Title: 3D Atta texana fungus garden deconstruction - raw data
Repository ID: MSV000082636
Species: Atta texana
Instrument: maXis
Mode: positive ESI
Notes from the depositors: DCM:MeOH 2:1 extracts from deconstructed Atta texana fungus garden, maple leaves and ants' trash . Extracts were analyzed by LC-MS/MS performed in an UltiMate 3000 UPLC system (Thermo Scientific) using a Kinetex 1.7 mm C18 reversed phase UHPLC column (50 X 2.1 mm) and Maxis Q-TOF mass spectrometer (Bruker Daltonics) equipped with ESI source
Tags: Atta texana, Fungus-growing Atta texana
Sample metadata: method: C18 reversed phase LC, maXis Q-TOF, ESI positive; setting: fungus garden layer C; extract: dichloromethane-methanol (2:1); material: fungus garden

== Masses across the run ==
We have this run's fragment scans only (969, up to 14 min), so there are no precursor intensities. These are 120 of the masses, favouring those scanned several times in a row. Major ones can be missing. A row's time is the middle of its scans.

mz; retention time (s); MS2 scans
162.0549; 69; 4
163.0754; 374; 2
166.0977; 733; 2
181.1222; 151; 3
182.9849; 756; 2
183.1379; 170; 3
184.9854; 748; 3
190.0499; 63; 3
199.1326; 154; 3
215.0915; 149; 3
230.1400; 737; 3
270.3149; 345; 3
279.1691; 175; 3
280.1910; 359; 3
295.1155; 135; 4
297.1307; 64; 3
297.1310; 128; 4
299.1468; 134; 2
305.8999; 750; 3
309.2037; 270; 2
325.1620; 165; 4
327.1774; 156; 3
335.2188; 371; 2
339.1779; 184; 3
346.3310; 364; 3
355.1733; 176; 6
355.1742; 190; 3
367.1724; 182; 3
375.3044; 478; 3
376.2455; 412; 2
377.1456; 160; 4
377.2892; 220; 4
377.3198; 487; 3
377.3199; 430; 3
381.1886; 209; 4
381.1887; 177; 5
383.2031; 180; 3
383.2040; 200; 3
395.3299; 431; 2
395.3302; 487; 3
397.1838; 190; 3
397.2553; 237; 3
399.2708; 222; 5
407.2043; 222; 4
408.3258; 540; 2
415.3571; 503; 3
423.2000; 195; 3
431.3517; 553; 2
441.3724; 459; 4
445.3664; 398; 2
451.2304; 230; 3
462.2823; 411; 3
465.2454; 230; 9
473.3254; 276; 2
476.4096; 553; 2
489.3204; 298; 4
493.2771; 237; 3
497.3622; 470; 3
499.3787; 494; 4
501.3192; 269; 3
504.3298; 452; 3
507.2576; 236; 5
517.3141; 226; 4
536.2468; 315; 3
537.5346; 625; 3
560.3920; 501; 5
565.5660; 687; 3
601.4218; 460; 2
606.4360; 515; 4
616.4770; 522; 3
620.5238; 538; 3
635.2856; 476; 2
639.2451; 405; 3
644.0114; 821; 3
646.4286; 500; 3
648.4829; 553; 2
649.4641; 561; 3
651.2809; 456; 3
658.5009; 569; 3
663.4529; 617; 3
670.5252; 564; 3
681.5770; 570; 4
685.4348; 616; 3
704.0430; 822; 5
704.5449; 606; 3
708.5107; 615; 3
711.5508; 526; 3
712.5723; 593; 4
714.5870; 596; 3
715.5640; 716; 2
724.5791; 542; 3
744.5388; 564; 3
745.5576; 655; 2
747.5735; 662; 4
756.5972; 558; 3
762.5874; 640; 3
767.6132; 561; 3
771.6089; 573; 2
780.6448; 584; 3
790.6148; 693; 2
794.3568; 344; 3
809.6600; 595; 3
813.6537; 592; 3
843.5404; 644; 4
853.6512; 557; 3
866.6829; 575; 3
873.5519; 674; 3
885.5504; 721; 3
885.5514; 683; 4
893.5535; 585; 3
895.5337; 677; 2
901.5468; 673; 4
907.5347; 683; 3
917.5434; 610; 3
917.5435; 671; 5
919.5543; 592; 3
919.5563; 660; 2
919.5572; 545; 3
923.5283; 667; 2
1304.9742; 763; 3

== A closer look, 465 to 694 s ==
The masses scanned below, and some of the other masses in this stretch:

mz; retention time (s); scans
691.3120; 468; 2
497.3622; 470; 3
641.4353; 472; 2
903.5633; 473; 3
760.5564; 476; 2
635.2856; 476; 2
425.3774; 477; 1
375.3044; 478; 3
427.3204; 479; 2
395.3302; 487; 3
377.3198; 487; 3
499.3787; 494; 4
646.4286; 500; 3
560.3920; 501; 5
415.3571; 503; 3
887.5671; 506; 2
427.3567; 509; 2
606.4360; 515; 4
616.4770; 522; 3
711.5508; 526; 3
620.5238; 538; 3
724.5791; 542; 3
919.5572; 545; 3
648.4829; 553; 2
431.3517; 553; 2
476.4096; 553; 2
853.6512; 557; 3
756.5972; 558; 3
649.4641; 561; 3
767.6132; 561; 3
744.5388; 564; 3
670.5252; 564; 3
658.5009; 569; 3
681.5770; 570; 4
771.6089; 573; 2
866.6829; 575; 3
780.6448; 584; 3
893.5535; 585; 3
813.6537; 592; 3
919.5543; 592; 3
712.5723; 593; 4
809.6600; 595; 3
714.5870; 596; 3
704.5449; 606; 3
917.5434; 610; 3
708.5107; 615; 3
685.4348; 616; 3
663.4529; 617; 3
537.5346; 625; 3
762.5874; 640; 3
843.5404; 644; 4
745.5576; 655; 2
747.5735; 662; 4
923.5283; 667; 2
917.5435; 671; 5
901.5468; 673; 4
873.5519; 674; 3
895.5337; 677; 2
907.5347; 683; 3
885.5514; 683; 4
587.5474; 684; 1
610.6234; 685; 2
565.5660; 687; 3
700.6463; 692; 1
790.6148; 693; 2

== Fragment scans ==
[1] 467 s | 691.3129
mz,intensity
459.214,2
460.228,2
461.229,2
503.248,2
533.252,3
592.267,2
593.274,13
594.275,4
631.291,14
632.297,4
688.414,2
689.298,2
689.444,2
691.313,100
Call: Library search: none. No confident formula. Mass differences fit C2H4O2 to 631.291.

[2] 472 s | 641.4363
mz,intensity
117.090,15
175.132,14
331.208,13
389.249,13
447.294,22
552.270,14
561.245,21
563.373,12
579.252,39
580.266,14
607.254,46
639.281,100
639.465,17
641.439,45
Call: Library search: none. No confident formula.

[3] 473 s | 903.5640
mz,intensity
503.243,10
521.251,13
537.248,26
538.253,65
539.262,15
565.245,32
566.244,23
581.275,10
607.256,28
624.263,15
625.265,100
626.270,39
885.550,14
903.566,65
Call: Ion formula probably C55H75N4O7+. This scan alone may not settle the call.
Peak assignments:
521.251: C31H37O7+
537.248: C32H33N4O4+
538.253: C29H36N3O7+
539.262: C29H37N3O7+•
565.245: C33H33N4O5+
581.275: C34H37N4O5+
607.256: C35H35N4O6+
625.265: C35H37N4O7+
885.550: C55H73N4O6+ (loss of H2O)
903.566: C55H75N4O7+ (precursor)
Structure candidates for C55H74N4O7 [M+H]+, most likely first:
C=Cc1c(C)c2cc3nc(c4c5nc(cc6[nH]c(cc1[nH]2)c(C)c6CC)C(C)=C5C(=O)OC4(O)C(=O)OC)C(CCC(=O)OCC=C(C)CCCC(C)CCCC(C)CCCC(C)C)C3C 0.10
C=Cc1c(C)c2cc3nc(c4c5nc(cc6[nH]c(cc1[nH]2)c(C)c6CC)C(C)=C5C1(O)OOC41C(=O)OC)C(CCC(=O)OCC=C(C)CCCC(C)CCCC(C)CCCC(C)C)C3C 0.05
not listed 0.85

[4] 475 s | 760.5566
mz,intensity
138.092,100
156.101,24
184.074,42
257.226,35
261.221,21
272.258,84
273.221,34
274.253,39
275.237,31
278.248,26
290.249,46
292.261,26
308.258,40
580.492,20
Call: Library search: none. No confident formula. Mass differences fit C6H12O6 to 580.492. Small ions: 138.092 C8H12NO+.

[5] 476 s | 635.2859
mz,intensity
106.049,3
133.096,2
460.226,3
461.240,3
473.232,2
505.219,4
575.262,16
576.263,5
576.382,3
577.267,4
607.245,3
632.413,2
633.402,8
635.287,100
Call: Ion formula probably C37H39N4O6+. This scan alone may not settle the call.

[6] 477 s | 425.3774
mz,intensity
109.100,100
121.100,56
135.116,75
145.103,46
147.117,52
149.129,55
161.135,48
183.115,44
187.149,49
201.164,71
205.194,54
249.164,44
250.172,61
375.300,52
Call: Composition C30H49O+; not identified further.

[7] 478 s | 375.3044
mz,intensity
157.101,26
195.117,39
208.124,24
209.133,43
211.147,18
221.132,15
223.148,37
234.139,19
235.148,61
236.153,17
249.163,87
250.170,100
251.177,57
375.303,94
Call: Ion formula probably C28H39+. This scan alone may not settle the call.
Peak assignments:
157.101: C12H13+
195.117: C15H15+ (loss of C13H24)
208.124: C16H16+•
209.133: C16H17+ (loss of C12H22)
211.147: C16H19+ (loss of C12H20)
221.132: C17H17+ (loss of C11H22)
223.148: C17H19+ (loss of C11H20)
234.139: C18H18+•
235.148: C18H19+ (loss of C10H20)
249.163: C19H21+ (loss of C9H18)
250.170: C19H22+•
375.303: C28H39+ (precursor)

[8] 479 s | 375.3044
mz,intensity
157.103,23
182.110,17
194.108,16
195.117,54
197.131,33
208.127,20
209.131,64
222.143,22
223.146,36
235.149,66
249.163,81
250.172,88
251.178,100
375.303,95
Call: Ion formula probably C28H39+. This scan alone may not settle the call.
Peak assignments:
194.108: C15H14+•
195.117: C15H15+ (loss of C13H24)
197.131: C15H17+ (loss of C13H22)
209.131: C16H17+ (loss of C12H22)
235.149: C18H19+ (loss of C10H20)
249.163: C19H21+ (loss of C9H18)
250.172: C19H22+•
251.178: C19H23+ (loss of C9H16)
375.303: C28H39+ (precursor)

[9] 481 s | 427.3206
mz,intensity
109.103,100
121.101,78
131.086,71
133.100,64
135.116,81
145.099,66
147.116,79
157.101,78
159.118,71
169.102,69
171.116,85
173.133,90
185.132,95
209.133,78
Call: Ion formula probably C28H43O3+.
Peak assignments:
121.101: C9H13+
131.086: C10H11+
133.100: C10H13+
135.116: C10H15+
147.116: C11H15+
157.101: C12H13+
169.102: C13H13+
171.116: C13H15+
173.133: C13H17+
185.132: C14H17+
209.133: C16H17+

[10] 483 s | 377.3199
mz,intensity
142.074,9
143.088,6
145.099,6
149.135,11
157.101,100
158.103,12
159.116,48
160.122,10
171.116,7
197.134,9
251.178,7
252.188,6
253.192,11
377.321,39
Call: Composition C28H41+; not identified further. This scan alone may not settle the call.
Peak assignments:
157.101: C12H13+
159.116: C12H15+
171.116: C13H15+
251.178: C19H23+ (loss of C9H18)
377.321: C28H41+ (precursor)

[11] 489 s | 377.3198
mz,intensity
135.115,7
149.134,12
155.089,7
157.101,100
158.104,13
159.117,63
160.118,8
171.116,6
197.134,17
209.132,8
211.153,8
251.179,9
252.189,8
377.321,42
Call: Composition C28H41+; not identified further. This scan alone may not settle the call.
Peak assignments:
157.101: C12H13+
159.117: C12H15+
171.116: C13H15+
209.132: C16H17+ (loss of C12H24)
251.179: C19H23+ (loss of C9H18)
377.321: C28H41+ (precursor)

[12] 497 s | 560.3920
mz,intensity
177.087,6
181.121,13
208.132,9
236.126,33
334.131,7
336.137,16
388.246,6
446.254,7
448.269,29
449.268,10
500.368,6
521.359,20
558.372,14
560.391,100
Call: Ion formula probably C31H55NNaO6+. This scan alone may not settle the call.

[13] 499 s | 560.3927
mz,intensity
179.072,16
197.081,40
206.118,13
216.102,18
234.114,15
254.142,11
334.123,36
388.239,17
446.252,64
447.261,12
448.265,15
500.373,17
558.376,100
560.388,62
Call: Ion formula probably C31H55NNaO6+. This scan alone may not settle the call.

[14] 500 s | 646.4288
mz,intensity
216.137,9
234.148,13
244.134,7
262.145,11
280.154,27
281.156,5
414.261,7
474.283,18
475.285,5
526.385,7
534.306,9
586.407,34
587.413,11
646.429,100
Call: Ion C35H61NNaO8+, likely [M+Na]+ of C35H61NO8; structure open.
Peak assignments:
216.137: C12H19NNaO+
234.148: C14H20NO2+
244.134: C15H18NO2+
262.145: C15H20NO3+
280.154: C15H22NO4+
414.261: C23H37NNaO4+
474.283: C25H41NNaO6+ (loss of C10H20O2)
526.385: C31H53NNaO4+ (loss of C4H8O4)
534.306: C27H45NNaO8+ (loss of C8H16)
586.407: C33H57NNaO6+ (loss of C2H4O2)
646.429: C35H61NNaO8+ (precursor)

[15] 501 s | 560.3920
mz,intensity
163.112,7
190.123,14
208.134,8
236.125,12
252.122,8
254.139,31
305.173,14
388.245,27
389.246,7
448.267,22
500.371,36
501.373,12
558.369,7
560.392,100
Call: Ion C31H55NNaO6+, likely [M+Na]+ of C31H55NO6; structure open.
Peak assignments:
163.112: C11H15O+
190.123: C12H16NO+
208.134: C12H18NO2+
236.125: C11H19NNaO3+
254.139: C13H20NO4+
305.173: C16H26NaO4+
388.245: C21H35NNaO4+ (loss of C10H20O2)
448.267: C23H39NNaO6+ (loss of C8H16)
500.371: C29H51NNaO4+ (loss of C2H4O2)
560.392: C31H55NNaO6+ (precursor)

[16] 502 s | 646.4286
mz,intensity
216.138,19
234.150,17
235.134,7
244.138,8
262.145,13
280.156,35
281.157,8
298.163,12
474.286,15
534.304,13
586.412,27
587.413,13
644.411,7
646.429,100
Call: Ion formula probably C35H61NNaO8+. This scan alone may not settle the call.

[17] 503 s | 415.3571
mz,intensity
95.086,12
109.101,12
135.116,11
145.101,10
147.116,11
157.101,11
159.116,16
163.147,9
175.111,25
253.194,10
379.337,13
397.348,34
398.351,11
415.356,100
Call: Ion C28H47O2+, likely [M+H]+ of C28H46O2; structure open.
Peak assignments:
95.086: C7H11+
109.101: C8H13+
135.116: C10H15+
145.101: C11H13+
157.101: C12H13+
175.111: C12H15O+
379.337: C28H43+ (loss of 2 H2O)
397.348: C28H45O+ (loss of H2O)
415.356: C28H47O2+ (precursor)
Structure candidates for C28H46O2 [M+H]+, most likely first:
CC(C)C(C)CCC(C)C1CCC2C3C(C=O)=C4CC(O)CCC4(C)C3CCC12C 0.17
7-Ketocampesterol, CC(C)C(C)CCC(C)C1CCC2C3C(=O)C=C4CC(O)CCC4(C)C3CCC12C 0.12
CCC(CCCC1CCC2C3C(=O)C=C4CC(O)CCC4(C)C3CCC12C)C(C)C 0.03
not listed 0.68

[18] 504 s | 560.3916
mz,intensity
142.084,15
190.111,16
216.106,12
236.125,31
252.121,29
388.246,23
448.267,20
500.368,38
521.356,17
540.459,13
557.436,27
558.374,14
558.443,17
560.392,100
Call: Ion formula probably C31H55NNaO6+. This scan alone may not settle the call.

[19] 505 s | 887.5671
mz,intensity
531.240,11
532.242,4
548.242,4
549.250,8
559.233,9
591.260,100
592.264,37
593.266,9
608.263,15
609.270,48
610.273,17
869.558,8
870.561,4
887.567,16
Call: Ion formula probably C55H75N4O6+. This ion alone may not settle the call.
Peak assignments:
531.240: C33H31N4O3+
549.250: C33H33N4O4+
559.233: C34H31N4O4+
591.260: C35H35N4O5+
608.263: C35H36N4O6+•
609.270: C35H37N4O6+
869.558: C55H73N4O5+ (loss of H2O)
887.567: C55H75N4O6+ (precursor)

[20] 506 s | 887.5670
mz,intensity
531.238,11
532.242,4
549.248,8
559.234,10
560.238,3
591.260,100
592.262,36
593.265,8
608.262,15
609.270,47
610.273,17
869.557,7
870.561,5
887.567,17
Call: Ion formula probably C55H75N4O6+. This ion alone may not settle the call.
Peak assignments:
531.238: C33H31N4O3+
549.248: C33H33N4O4+
559.234: C34H31N4O4+
591.260: C35H35N4O5+
608.262: C35H36N4O6+•
609.270: C35H37N4O6+
869.557: C55H73N4O5+ (loss of H2O)
887.567: C55H75N4O6+ (precursor)

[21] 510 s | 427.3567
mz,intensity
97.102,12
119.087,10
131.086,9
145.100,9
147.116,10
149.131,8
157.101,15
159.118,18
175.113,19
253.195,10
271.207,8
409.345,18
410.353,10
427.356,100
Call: Composition C29H47O2+; not identified further. This scan alone may not settle the call.

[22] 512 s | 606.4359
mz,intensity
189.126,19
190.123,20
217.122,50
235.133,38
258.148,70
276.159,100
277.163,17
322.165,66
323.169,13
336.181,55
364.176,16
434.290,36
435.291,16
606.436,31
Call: Ion formula probably C35H60NO7+. This scan alone may not settle the call.
Peak assignments:
190.123: C12H16NO+
217.122: C14H17O2+
235.133: C14H19O3+
258.148: C16H20NO2+
276.159: C16H22NO3+
322.165: C17H24NO5+
336.181: C18H26NO5+
364.176: C19H26NO6+
434.290: C25H40NO5+ (loss of C10H20O2)
606.436: C35H60NO7+ (precursor)

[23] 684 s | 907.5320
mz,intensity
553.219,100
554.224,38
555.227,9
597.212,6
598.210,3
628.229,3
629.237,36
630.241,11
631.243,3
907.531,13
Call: Ion formula probably C55H72N4NaO6+.
Peak assignments:
553.219: C33H30N4NaO3+
597.212: C34H30N4NaO5+
907.531: C55H72N4NaO6+ (precursor)
Structure candidates for C55H72N4O6 [M+Na]+, most likely first:
Pheophytin-b, C=Cc1c(C)c2cc3nc(c4c5[nH]c(cc6nc(cc1[nH]2)C(C=O)=C6CC)c(C)c5C(=O)C4C(=O)OC)C(CCC(=O)OCC=C(C)CCCC(C)CCCC(C)CCCC(C)C)C3C 0.13
not listed 0.87

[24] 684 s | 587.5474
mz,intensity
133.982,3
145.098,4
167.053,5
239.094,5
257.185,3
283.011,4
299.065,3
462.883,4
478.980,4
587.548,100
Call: Composition C36H72N2NaO2+; not identified further. This ion alone may not settle the call.

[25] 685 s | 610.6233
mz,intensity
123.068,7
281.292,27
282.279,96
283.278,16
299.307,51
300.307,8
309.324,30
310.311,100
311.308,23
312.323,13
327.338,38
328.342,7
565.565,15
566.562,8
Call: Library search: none. Formula candidates: C38H80N3O2+, score 0.43. Mass differences fit C2H7N to 565.565.

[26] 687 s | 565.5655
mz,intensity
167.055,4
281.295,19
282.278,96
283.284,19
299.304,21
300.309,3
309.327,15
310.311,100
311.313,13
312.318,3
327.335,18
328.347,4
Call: [M+H]+ of C36H72N2O2; probably N-[2-(hexadecanoylamino)ethyl]octadecanamide, CCCCCCCCCCCCCCCCCC(=O)NCCNC(=O)CCCCCCCCCCCCCCC or a near isomer.
Peak assignments:
281.295: C18H37N2+
282.278: C18H36NO+
299.304: C18H39N2O+
309.327: C20H41N2+
310.311: C20H40NO+
327.335: C20H43N2O+

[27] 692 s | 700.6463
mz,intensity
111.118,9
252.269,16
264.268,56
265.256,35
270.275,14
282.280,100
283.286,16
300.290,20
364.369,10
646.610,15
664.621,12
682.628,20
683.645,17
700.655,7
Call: Ion C42H86NO6+, likely [M+H]+ of C42H85NO6; structure open. This scan alone may not settle the call.
Peak assignments:
252.269: C17H34N+
264.268: C18H34N+
282.280: C18H36NO+
300.290: C18H38NO2+
646.610: C42H80NO3+ (loss of 3 H2O)
664.621: C42H82NO4+ (loss of 2 H2O)

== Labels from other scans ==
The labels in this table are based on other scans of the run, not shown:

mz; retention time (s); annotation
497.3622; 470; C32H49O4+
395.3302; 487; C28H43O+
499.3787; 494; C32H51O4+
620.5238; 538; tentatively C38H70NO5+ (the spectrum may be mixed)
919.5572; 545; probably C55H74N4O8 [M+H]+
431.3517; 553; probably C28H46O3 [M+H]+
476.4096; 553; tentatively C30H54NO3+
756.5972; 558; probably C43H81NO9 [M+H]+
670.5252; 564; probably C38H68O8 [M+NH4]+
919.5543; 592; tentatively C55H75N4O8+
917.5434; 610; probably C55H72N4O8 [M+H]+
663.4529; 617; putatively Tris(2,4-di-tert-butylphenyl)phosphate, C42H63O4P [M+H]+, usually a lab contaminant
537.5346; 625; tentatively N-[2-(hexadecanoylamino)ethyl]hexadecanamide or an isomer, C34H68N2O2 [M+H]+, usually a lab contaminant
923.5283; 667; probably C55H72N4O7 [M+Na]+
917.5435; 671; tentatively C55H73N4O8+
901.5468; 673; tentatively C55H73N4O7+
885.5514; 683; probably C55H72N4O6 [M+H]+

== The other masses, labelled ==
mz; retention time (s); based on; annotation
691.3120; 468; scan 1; no label
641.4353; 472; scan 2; no label
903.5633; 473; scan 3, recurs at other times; tentatively C55H75N4O7+ (perhaps background, or a peak's tail)
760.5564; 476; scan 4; no label
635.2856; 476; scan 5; tentatively C37H39N4O6+
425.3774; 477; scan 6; probably C30H49O+
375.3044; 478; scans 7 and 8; tentatively C28H39+
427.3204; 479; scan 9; tentatively C28H43O3+
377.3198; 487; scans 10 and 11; probably C28H41+
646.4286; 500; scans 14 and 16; probably C35H61NO8 [M+Na]+
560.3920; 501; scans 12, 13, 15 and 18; probably C31H55NO6 [M+Na]+
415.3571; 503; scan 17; probably C28H46O2 [M+H]+
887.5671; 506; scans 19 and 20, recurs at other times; tentatively C55H75N4O6+ (perhaps background, or a peak's tail)
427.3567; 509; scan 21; probably C29H47O2+
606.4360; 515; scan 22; tentatively C35H60NO7+
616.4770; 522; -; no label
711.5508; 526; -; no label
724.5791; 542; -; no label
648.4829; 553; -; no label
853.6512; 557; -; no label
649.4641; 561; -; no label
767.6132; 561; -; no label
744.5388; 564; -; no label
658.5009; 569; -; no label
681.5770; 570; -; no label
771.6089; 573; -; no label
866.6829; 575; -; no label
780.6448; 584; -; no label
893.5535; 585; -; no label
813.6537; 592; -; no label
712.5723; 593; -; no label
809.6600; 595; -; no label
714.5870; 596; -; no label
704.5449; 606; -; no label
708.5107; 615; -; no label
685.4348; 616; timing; probably [M+Na]+ of the molecule that gives 663.4529 (putatively Tris(2,4-di-tert-butylphenyl)phosphate), usually a lab contaminant
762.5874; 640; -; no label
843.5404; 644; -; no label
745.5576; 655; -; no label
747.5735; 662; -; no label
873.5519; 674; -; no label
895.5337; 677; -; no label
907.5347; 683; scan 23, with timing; probably [M+Na]+ of the molecule that gives 885.5514 (C55H72N4O6)
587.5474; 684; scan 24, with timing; probably [M+Na]+ of the molecule that gives 565.5660 (likely N-[2-(hexadecanoylamino)ethyl]octadecanamide or an isomer), usually a lab contaminant
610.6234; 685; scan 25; no label
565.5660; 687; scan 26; likely N-[2-(hexadecanoylamino)ethyl]octadecanamide or an isomer, C36H72N2O2 [M+H]+, usually a lab contaminant
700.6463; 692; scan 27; probably C42H85NO6 [M+H]+
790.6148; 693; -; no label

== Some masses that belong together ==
- At 617 s, 2 masses probably come from one molecule, putatively Tris(2,4-di-tert-butylphenyl)phosphate (C42H63O4P), usually a lab contaminant: 663.4529 [M+H]+ and 685.4348 [M+Na]+.
- At 683 s, 2 masses probably come from one molecule, C55H72N4O6: 885.5514 [M+H]+ and 907.5347 [M+Na]+.
- At 687 s, 2 masses probably come from one molecule, likely N-[2-(hexadecanoylamino)ethyl]octadecanamide or an isomer (C36H72N2O2), usually a lab contaminant: 565.5660 [M+H]+ and 587.5474 [M+Na]+.